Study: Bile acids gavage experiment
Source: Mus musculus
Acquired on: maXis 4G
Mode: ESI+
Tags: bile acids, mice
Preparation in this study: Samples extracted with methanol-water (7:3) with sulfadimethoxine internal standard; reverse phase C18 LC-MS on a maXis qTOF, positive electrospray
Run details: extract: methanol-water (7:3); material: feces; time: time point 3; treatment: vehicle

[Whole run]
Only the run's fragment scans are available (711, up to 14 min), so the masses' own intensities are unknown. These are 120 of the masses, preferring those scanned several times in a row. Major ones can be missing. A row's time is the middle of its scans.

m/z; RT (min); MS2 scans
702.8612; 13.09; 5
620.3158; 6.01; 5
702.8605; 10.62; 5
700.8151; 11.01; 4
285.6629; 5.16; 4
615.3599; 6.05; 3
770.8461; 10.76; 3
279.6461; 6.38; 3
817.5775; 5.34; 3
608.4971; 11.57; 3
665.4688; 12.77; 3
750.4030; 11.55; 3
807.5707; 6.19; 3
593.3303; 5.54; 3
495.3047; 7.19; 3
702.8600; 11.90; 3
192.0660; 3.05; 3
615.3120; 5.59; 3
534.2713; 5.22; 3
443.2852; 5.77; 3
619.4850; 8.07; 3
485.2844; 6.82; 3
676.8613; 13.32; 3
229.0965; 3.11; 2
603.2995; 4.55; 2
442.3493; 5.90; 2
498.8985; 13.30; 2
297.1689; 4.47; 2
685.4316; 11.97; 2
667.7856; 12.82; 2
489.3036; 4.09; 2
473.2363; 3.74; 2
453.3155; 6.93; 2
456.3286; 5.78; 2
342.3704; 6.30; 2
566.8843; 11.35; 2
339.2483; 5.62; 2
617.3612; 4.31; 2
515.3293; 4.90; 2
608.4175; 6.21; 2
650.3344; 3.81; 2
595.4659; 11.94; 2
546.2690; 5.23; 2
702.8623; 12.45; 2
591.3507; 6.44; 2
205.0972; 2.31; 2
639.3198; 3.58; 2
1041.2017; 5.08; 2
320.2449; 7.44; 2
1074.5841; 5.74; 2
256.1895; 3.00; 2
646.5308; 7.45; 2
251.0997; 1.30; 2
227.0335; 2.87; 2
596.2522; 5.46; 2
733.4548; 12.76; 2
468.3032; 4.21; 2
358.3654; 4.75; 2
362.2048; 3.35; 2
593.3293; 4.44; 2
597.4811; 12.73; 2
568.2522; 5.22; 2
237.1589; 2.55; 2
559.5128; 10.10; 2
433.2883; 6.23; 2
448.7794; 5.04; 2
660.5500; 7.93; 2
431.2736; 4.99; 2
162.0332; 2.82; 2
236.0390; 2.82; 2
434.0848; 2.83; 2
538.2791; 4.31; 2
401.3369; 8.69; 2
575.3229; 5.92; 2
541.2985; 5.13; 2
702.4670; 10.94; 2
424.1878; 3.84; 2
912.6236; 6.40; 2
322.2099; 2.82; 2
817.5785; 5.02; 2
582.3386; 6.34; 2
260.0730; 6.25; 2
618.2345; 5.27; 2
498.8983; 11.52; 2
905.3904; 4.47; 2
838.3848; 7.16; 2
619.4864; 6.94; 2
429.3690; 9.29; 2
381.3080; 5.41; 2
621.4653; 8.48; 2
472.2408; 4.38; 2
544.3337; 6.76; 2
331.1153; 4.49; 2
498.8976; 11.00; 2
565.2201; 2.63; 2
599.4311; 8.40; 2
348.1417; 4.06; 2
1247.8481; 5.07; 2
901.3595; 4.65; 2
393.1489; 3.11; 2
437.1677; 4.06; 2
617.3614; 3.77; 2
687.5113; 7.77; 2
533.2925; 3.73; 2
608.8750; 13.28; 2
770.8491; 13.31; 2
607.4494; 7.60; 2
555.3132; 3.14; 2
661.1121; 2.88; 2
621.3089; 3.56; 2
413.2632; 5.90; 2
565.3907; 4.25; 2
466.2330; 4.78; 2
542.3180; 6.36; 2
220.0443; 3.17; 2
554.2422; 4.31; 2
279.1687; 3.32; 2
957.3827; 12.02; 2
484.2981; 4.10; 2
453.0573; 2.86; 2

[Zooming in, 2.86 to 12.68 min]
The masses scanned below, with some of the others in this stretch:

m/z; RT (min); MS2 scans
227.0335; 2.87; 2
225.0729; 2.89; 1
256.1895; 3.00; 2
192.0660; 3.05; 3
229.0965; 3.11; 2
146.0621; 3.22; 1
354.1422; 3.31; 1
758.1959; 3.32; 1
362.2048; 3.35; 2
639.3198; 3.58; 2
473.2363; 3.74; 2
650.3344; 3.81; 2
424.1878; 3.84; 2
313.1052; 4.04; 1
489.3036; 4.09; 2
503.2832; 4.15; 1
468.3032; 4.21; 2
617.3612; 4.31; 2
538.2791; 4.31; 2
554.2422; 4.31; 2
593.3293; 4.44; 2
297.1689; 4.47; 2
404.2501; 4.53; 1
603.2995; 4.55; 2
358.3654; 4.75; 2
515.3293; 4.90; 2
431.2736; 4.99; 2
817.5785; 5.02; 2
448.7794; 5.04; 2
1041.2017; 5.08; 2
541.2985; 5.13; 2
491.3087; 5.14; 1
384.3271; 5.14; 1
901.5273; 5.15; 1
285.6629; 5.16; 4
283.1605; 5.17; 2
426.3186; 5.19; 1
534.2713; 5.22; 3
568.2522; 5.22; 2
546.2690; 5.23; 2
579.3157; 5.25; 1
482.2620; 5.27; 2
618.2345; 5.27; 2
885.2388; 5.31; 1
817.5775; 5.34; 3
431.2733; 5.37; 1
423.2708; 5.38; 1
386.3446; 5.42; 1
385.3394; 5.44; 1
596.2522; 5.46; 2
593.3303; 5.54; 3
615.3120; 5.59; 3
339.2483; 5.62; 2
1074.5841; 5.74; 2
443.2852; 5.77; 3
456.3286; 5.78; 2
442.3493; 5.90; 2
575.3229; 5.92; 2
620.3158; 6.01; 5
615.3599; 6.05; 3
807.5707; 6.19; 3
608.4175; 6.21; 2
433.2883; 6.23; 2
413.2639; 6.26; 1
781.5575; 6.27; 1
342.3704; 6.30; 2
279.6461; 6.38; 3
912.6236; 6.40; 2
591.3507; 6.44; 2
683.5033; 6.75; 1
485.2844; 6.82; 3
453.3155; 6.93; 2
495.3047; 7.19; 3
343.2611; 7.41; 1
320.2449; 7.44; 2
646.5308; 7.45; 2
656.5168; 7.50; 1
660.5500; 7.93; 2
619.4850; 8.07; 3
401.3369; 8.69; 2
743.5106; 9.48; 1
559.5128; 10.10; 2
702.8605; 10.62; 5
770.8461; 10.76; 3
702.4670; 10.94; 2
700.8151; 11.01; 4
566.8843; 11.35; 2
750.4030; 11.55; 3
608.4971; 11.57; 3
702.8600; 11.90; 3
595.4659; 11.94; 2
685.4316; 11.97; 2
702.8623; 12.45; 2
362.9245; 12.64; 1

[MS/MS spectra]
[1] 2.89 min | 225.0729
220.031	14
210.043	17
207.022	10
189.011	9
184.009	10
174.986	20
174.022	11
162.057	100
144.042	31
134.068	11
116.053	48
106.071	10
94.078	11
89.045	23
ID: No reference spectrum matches. Formula: undetermined.

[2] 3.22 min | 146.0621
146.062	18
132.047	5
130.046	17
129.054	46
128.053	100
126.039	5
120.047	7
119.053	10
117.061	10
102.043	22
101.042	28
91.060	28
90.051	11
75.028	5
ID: Ion formula C6H12NOS+; adduct and structure open. Possibly formed in the source. Estimated probability 0.92.
Peaks:
m/z 146.062 C6H12NOS+ precursor
m/z 128.053 C6H10NS+
m/z 120.047 C4H10NOS+
m/z 119.053 C5H11OS+
m/z 101.042 C5H9S+

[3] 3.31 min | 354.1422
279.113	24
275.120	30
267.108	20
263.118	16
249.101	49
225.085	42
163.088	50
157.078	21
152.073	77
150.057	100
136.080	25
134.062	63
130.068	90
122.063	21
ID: Ion formula probably C19H20N3O4+. This scan alone may not settle the call. Some main peaks are unassigned, so the spectrum may be mixed.

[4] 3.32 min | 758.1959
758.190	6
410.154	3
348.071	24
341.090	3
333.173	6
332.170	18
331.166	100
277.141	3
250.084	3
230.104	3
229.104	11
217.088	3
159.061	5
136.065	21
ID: Ion C25H42N7O14P2S+, likely [M+H]+ of C25H41N7O14P2S; structure open. Estimated probability 0.90.
Possible structures for C25H41N7O14P2S [M+H]+ (probability):
CC(C)C(=O)SCCNC(=O)CCNC(=O)C(O)C(C)(C)COP(=O)(O)OP(=O)(O)OCC1OC(n2cnc3c(N)ncnc32)C(O)C1O (in silico), p=0.10
CCCC(=O)SCCNC(=O)CCNC(=O)C(O)C(C)(C)COP(=O)(O)OP(=O)(O)OCC1OC(n2cnc3c(N)ncnc32)C(O)C1O (in silico), p=0.09
other, p=0.81

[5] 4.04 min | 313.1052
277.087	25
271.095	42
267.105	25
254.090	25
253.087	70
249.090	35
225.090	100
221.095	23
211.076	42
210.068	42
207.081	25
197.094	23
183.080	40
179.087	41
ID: Ion C18H17O5+, likely [M+H]+ of C18H16O5; structure open. Estimated probability 0.76.
Possible structures for C18H16O5 [M+H]+ (probability):
Phaeochromycin A, CCCc1cc(O)c2c(O)cccc2c1-c1cc(O)cc(=O)o1, p=0.14
3-[6-(2-carboxyethyl)dibenzofuran-4-yl]propanoic acid, O=C(O)CCc1cccc2c1oc1c(CCC(=O)O)cccc12, p=0.04
other, p=0.82
Peaks:
m/z 277.087 C18H13O3+
m/z 271.095 C16H15O4+
m/z 253.087 C16H13O3+
m/z 249.090 C17H13O2+
m/z 225.090 C15H13O2+
m/z 221.095 C16H13O+
m/z 211.076 C14H11O2+
m/z 210.068 C14H10O2+•
m/z 207.081 C15H11O+
m/z 183.080 C13H11O+
m/z 179.087 C14H11+

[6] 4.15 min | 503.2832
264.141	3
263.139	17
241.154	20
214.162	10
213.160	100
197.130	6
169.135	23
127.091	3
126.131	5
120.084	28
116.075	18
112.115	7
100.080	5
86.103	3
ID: Ion formula C26H39N4O6+; adduct and structure open. Estimated probability 0.96.
Peaks:
m/z 263.139 C14H19N2O3+
m/z 241.154 C12H21N2O3+
m/z 213.160 C11H21N2O2+
m/z 197.130 C10H17N2O2+
m/z 169.135 C9H17N2O+

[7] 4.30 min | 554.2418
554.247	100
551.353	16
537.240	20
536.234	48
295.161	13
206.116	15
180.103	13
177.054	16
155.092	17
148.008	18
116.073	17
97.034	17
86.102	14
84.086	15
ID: Formula C26H29F2N9O3 ([M+H]+), rings plus double bonds: 16. No structure assigned.
Peaks:
m/z 554.247 C26H30F2N9O3+ precursor
m/z 536.234 C26H28F2N9O2+
m/z 155.092 C6H11N4O+

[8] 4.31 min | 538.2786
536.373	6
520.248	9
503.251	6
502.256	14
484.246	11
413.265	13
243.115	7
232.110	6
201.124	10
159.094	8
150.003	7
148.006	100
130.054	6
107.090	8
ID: Ion formula C26H45NNaO7S+; adduct and structure open. Estimated probability 1.00. Class: Steroids and steroid derivatives.
Peaks:
m/z 413.265 C24H38NaO4+
m/z 201.124 C12H18NaO+
m/z 150.003 C3H4NO6+
m/z 148.006 C4H6NO3S+

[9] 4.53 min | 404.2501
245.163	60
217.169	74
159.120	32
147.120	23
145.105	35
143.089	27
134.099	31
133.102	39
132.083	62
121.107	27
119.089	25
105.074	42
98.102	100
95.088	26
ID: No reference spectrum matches. Formula: undetermined. By mass alone: 133.102 C10H13+.

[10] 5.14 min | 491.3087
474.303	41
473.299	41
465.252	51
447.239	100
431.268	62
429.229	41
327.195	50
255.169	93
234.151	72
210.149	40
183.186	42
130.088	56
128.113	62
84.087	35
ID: Ion formula probably C27H43N2O6+. This scan alone may not settle the call.

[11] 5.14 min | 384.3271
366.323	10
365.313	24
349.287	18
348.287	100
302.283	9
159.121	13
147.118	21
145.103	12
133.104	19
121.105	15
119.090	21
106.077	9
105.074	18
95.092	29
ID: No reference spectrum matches. Ranked ion formulas (unconfirmed): C23H46NOS+, score 0.12. By mass alone: 147.118 C11H15+, 145.103 C11H13+.

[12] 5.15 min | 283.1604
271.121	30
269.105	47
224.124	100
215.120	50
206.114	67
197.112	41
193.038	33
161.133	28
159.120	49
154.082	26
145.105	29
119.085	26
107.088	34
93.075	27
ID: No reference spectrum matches. Formula: undetermined.

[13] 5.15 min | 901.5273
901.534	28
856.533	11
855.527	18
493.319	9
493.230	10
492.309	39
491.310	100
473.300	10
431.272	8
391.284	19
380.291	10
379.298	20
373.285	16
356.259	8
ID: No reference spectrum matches. Formula: undetermined. Losses from the precursor: CH2O2 to 855.527.

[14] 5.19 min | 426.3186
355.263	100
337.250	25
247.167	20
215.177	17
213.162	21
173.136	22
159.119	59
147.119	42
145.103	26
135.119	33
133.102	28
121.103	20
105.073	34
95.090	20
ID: Ion formula C24H44NO5+; adduct and structure open. This scan alone may not settle the call. Some main peaks are unassigned, so the spectrum may be mixed.

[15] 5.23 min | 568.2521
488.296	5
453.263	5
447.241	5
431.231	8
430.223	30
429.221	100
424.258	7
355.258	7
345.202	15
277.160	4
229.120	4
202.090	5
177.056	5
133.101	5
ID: Ion C26H43NNaO9S+, likely [M+Na]+ of C26H43NO9S; structure open. Another ion of the same compound would help confirm this. Estimated probability 0.88.
Peaks:
m/z 488.296 C26H43NNaO6+
m/z 453.263 C23H42NaO5S+
m/z 429.221 C21H35NO6S+•
m/z 345.202 C19H30NaO4+
m/z 229.120 C13H18NaO2+
m/z 202.090 C9H16NO2S+
m/z 177.056 C10H9O3+
m/z 133.101 C10H13+

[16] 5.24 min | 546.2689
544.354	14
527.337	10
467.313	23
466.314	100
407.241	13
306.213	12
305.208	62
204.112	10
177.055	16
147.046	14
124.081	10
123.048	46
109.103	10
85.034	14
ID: Elutes with scan 15, and together they fit one molecule, C26H43NO9S, as [M+Na]+ there and [M+H]+ here. The ion is then C26H44NO9S+.
Possible structures for C26H43NO9S [M+H]+ (probability):
C[N+](C)(C)CC(CC(=O)[O-])OC(=O)CCCCCCCCCCCCc1cc(O)cc(OS(=O)(=O)O)c1 (in silico), p=0.18
other, p=0.82
Peaks:
m/z 466.314 C26H44NO6+
m/z 407.241 C23H35O6+
m/z 177.055 C10H9O3+
m/z 147.046 C6H11O2S+
m/z 123.048 C4H11O2S+

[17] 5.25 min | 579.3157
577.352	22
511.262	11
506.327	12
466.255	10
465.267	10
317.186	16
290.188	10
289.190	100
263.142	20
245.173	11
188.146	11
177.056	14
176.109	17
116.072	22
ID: Ion formula probably C29H47N4O6S+. Estimated probability 0.65.
Possible structures for C29H46N4O6S [M+H]+ (probability):
CC(=O)NC(CCc1ccccc1)C(=O)NC(CC(C)C)C(=O)NC(C)C(=O)NC(C=CS(C)(=O)=O)CC(C)C, p=0.31
other, p=0.69
Peaks:
m/z 506.327 C27H44N3O6+
m/z 466.255 C27H36N3O2S+
m/z 317.186 C18H25N2O3+
m/z 290.188 C16H24N3O2+
m/z 289.190 C17H25N2O2+
m/z 188.146 C10H22NS+

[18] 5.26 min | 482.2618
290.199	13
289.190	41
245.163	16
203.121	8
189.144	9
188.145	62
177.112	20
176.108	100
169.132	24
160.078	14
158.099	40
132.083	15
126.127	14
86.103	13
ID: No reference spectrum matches. Formula: undetermined. By mass alone: 126.127 C8H16N+.

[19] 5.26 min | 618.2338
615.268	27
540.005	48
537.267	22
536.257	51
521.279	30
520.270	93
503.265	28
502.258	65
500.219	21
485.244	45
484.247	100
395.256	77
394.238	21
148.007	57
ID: Ion C26H45NNaO10S2+, likely [M+Na]+ of C26H45NO10S2; structure open. Estimated probability 0.96. Class: Steroids and steroid derivatives.
Possible structures for C26H45NO10S2 [M+Na]+ (probability):
3-Sulfocholyltaurine, CC(CCC(=O)NCCS(=O)(=O)O)C1CCC2C3C(O)CC4CC(OS(=O)(=O)O)CCC4(C)C3CC(O)C12C, p=0.08
CC(CCC(=O)NCCS(=O)(=O)O)C1CCC2C3C(OS(=O)(=O)O)CC4CC(O)CCC4(C)C3CC(O)C12C, p=0.03
other, p=0.89
Peaks:
m/z 537.267 C26H42NaO10+
m/z 536.257 C24H42NO10S+
m/z 521.279 C25H45O9S+
m/z 520.270 C26H43NNaO6S+
m/z 148.007 C4H6NO3S+

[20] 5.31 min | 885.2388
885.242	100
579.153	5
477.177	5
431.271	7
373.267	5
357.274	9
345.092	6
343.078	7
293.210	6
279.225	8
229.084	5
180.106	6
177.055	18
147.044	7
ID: [M+Na]+ of C40H46O21: COc1cc(C=CC(=O)OCC2OC(COC(C)=O)(OC3OC(COC(C)=O)C(OC(C)=O)C(O)C3OC(C)=O)C(OC(=O)C=Cc3ccc(O)c(OC)c3)C2O)ccc1O, or an isomer much like it. Estimated probability 0.90. Class: Carboxylic acids and derivatives. This scan alone may not settle the call.
Possible structures for C40H46O21 [M+Na]+ (probability):
COc1cc(C=CC(=O)OCC2OC(COC(C)=O)(OC3OC(COC(C)=O)C(OC(C)=O)C(O)C3OC(C)=O)C(OC(=O)C=Cc3ccc(O)c(OC)c3)C2O)ccc1O, p=0.16
COc1cc(C=CC(=O)OCC2OC(COC(C)=O)(OC3OC(COC(C)=O)C(O)C(OC(C)=O)C3OC(C)=O)C(OC(=O)C=Cc3ccc(O)c(OC)c3)C2O)ccc1O, p=0.09
COc1cc(C=CC(=O)OCC2OC(COC(C)=O)(OC3OC(COC(C)=O)C(OC(C)=O)C(OC(C)=O)C3O)C(OC(=O)C=Cc3ccc(O)c(OC)c3)C2O)ccc1O, p=0.05
COc1cc(C=CC(=O)OCC2OC(CO)(OC3OC(COC(C)=O)C(OC(C)=O)C(O)C3OC(C)=O)C(OC(=O)C=Cc3ccc(OC(C)=O)c(OC)c3)C2O)ccc1O (in silico), p=0.04
other, p=0.66
Peaks:
m/z 885.242 C40H46NaO21+ precursor
m/z 229.084 C12H14NaO3+
m/z 177.055 C10H9O3+
m/z 147.044 C9H7O2+

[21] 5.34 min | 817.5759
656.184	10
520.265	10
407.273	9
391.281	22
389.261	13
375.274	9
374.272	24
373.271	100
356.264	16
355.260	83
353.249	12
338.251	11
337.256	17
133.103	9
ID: Ion formula C48H81O10+; adduct and structure open. This scan alone may not settle the call.

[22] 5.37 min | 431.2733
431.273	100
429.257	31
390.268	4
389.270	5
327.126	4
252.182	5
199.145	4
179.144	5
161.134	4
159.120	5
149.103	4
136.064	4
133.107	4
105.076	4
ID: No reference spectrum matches. Formula: undetermined.

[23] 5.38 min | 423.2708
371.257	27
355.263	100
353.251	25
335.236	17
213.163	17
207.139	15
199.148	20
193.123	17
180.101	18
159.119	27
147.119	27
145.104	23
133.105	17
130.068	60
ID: Ion formula probably C24H39O6+. This scan alone may not settle the call.

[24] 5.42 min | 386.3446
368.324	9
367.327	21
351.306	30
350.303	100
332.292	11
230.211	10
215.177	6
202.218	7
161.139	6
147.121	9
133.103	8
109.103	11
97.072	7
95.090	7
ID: Ion formula probably C22H45N2O3+. What was isolated is the M+1 isotope of that ion.

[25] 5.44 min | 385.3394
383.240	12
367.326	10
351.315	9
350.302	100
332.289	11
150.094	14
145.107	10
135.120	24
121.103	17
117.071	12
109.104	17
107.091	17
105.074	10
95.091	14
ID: Ion formula probably C22H45N2O3+. This scan alone may not settle the call. Some main peaks are unassigned, so the spectrum may be mixed.

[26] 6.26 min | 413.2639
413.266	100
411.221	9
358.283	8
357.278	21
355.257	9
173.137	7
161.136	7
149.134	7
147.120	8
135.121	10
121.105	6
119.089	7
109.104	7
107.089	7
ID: Ion C24H38NaO4+, likely [M+Na]+ of C24H38O4; structure open.

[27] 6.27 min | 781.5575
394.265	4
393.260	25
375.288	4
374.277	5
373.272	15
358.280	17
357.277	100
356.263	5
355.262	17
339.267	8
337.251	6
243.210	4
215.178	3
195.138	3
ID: Comes out with scan 26, and the two masses fit one molecule, C24H38O4, as [M+Na]+ there and [2M+H]+ here. The ion is then C48H77O8+.
Possible structures (probability):
7alpha-hydroxy-3-oxo-5beta-cholan-24-oate, CC(CCC(=O)O)C1CCC2C3C(O)CC4CC(=O)CCC4(C)C3CCC12C as [2M+H]+, p=0.10
CC(CCC(=O)O)C1CCC2C3C(O)CC4CC(OC(=O)CCC(C)C5CCC6C7C(O)CC8CC(O)CCC8(C)C7CC(=O)C56C)CCC4(C)C3CCC12C as [M+H]+, p=0.05
12alpha-hydroxy-3-oxo-5beta-cholan-24-oate, CC(CCC(=O)O)C1CCC2C3CCC4CC(=O)CCC4(C)C3CC(O)C12C as [2M+H]+, p=0.04
other, p=0.81
Peaks:
m/z 393.260 C30H33+
m/z 375.288 C24H39O3+
m/z 373.272 C24H37O3+
m/z 357.277 C24H37O2+
m/z 355.262 C24H35O2+
m/z 339.267 C24H35O+
m/z 337.251 C24H33O+

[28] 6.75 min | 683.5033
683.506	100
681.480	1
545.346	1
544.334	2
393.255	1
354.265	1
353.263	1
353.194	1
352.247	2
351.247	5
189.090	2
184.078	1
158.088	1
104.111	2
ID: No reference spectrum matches. Formula: undetermined.

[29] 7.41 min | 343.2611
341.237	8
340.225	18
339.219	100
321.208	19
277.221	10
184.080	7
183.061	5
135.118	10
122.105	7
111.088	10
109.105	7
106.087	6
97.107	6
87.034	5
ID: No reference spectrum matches. Formula: undetermined. By mass alone: 135.118 C10H15+, 106.087 C4H12NO2+.

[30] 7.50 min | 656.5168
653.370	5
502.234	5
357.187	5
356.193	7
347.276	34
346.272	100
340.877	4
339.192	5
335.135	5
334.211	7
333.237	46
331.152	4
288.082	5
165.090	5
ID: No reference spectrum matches. Ranked ion formulas (unconfirmed): C36H70N3O7+, score 0.17.

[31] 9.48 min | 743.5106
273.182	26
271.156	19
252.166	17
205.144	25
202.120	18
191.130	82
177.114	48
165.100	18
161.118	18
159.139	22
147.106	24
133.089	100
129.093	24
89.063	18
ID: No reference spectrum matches. Formula: undetermined.

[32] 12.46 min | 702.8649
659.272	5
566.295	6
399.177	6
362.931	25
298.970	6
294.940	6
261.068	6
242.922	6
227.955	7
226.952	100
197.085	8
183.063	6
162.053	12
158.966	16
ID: Likely salt cluster ion. Estimated probability 0.64.

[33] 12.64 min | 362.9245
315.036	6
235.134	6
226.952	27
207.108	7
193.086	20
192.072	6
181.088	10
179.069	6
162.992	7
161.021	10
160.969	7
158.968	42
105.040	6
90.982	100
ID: Likely salt cluster ion. Estimated probability 0.80.

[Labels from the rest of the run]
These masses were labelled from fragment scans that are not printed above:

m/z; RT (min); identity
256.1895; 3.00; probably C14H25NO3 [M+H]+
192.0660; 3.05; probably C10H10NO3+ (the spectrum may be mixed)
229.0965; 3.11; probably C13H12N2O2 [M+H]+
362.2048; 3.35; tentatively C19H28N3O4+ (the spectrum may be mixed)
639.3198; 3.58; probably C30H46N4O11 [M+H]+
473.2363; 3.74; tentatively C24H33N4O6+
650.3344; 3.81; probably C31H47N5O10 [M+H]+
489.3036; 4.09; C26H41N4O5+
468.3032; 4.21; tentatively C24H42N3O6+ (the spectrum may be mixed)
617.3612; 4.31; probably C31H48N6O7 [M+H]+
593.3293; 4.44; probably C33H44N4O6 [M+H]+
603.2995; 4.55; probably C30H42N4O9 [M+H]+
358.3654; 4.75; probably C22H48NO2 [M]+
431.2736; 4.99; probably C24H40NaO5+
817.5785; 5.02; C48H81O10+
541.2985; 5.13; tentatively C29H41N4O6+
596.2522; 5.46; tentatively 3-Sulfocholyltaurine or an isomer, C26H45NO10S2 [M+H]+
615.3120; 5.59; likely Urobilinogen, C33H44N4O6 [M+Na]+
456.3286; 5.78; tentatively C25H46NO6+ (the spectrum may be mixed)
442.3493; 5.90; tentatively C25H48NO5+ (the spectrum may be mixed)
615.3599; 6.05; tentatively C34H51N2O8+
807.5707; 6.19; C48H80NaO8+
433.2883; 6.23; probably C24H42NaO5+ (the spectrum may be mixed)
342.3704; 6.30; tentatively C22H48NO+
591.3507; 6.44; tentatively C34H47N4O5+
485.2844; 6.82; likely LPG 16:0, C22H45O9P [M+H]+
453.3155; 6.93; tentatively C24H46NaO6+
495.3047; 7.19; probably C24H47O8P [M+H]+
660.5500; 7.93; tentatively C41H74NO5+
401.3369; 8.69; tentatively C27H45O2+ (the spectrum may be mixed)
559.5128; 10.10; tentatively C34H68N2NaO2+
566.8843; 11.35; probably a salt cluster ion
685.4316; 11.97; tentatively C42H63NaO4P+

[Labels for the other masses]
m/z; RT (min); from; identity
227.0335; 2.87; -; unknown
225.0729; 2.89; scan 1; unknown
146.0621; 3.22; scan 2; probably C6H12NOS+
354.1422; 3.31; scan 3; tentatively C19H20N3O4+ (the spectrum may be mixed)
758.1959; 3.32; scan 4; probably C25H41N7O14P2S [M+H]+
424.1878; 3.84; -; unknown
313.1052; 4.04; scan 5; probably C18H16O5 [M+H]+
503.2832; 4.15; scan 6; C26H39N4O6+
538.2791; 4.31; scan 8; C26H45NNaO7S+
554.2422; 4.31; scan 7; probably C26H29F2N9O3 [M+H]+
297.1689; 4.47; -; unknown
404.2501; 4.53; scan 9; unknown
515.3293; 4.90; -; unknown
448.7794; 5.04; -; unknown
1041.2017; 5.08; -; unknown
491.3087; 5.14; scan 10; tentatively C27H43N2O6+
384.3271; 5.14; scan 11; unknown
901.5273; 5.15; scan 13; unknown
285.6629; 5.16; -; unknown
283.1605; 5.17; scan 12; unknown
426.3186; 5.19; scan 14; probably C24H44NO5+ (the spectrum may be mixed)
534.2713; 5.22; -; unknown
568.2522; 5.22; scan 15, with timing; probably [M+Na]+ of the molecule that gives 546.2690 (C26H43NO9S)
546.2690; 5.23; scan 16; probably C26H43NO9S [M+H]+
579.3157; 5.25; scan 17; tentatively C29H47N4O6S+
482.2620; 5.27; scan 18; unknown
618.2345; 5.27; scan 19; probably C26H45NO10S2 [M+Na]+
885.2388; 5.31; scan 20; likely COc1cc(C=CC(=O)OCC2OC(COC(C)=O)(OC3OC(COC(C)=O)C(OC(C)=O)C(O)C3OC(C)=O)C(OC(=O)C=Cc3ccc(O)c(OC)c3)C2O)ccc1O or an isomer, C40H46O21 [M+Na]+
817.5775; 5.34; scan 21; probably C48H81O10+
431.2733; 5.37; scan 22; unknown
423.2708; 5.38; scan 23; tentatively C24H39O6+
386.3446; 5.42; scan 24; perhaps an isotope peak of C22H45N2O3+
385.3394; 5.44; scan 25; tentatively C22H45N2O3+ (the spectrum may be mixed)
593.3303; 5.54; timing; probably [M+H]+ of the molecule that gives 615.3120 (likely Urobilinogen)
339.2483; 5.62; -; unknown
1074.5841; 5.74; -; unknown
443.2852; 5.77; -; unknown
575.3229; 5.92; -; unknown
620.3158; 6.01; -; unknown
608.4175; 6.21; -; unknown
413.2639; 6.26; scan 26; probably C24H38O4 [M+Na]+
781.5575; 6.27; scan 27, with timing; probably [2M+H]+ of the molecule that gives 413.2639 (C24H38O4)
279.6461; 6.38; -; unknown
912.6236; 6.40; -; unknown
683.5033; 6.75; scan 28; unknown
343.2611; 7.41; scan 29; unknown
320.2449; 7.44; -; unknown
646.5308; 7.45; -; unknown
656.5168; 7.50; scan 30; unknown
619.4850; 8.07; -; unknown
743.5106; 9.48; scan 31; unknown
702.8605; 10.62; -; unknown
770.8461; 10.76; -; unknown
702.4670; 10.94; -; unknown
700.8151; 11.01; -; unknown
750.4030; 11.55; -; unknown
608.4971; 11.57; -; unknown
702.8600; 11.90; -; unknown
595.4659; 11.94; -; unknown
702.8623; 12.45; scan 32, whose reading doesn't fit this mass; unknown
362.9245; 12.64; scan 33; probably a salt cluster ion

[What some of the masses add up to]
- At 5.23 min, 2 masses probably come from one molecule, C26H43NO9S: 546.2690 [M+H]+ and 568.2522 [M+Na]+.
- At 5.59 min, 2 masses probably come from one molecule, likely Urobilinogen (C33H44N4O6): 615.3120 [M+Na]+ and 593.3303 [M+H]+.
- At 6.26 min, 2 masses probably come from one molecule, C24H38O4: 413.2639 [M+Na]+ and 781.5575 [2M+H]+.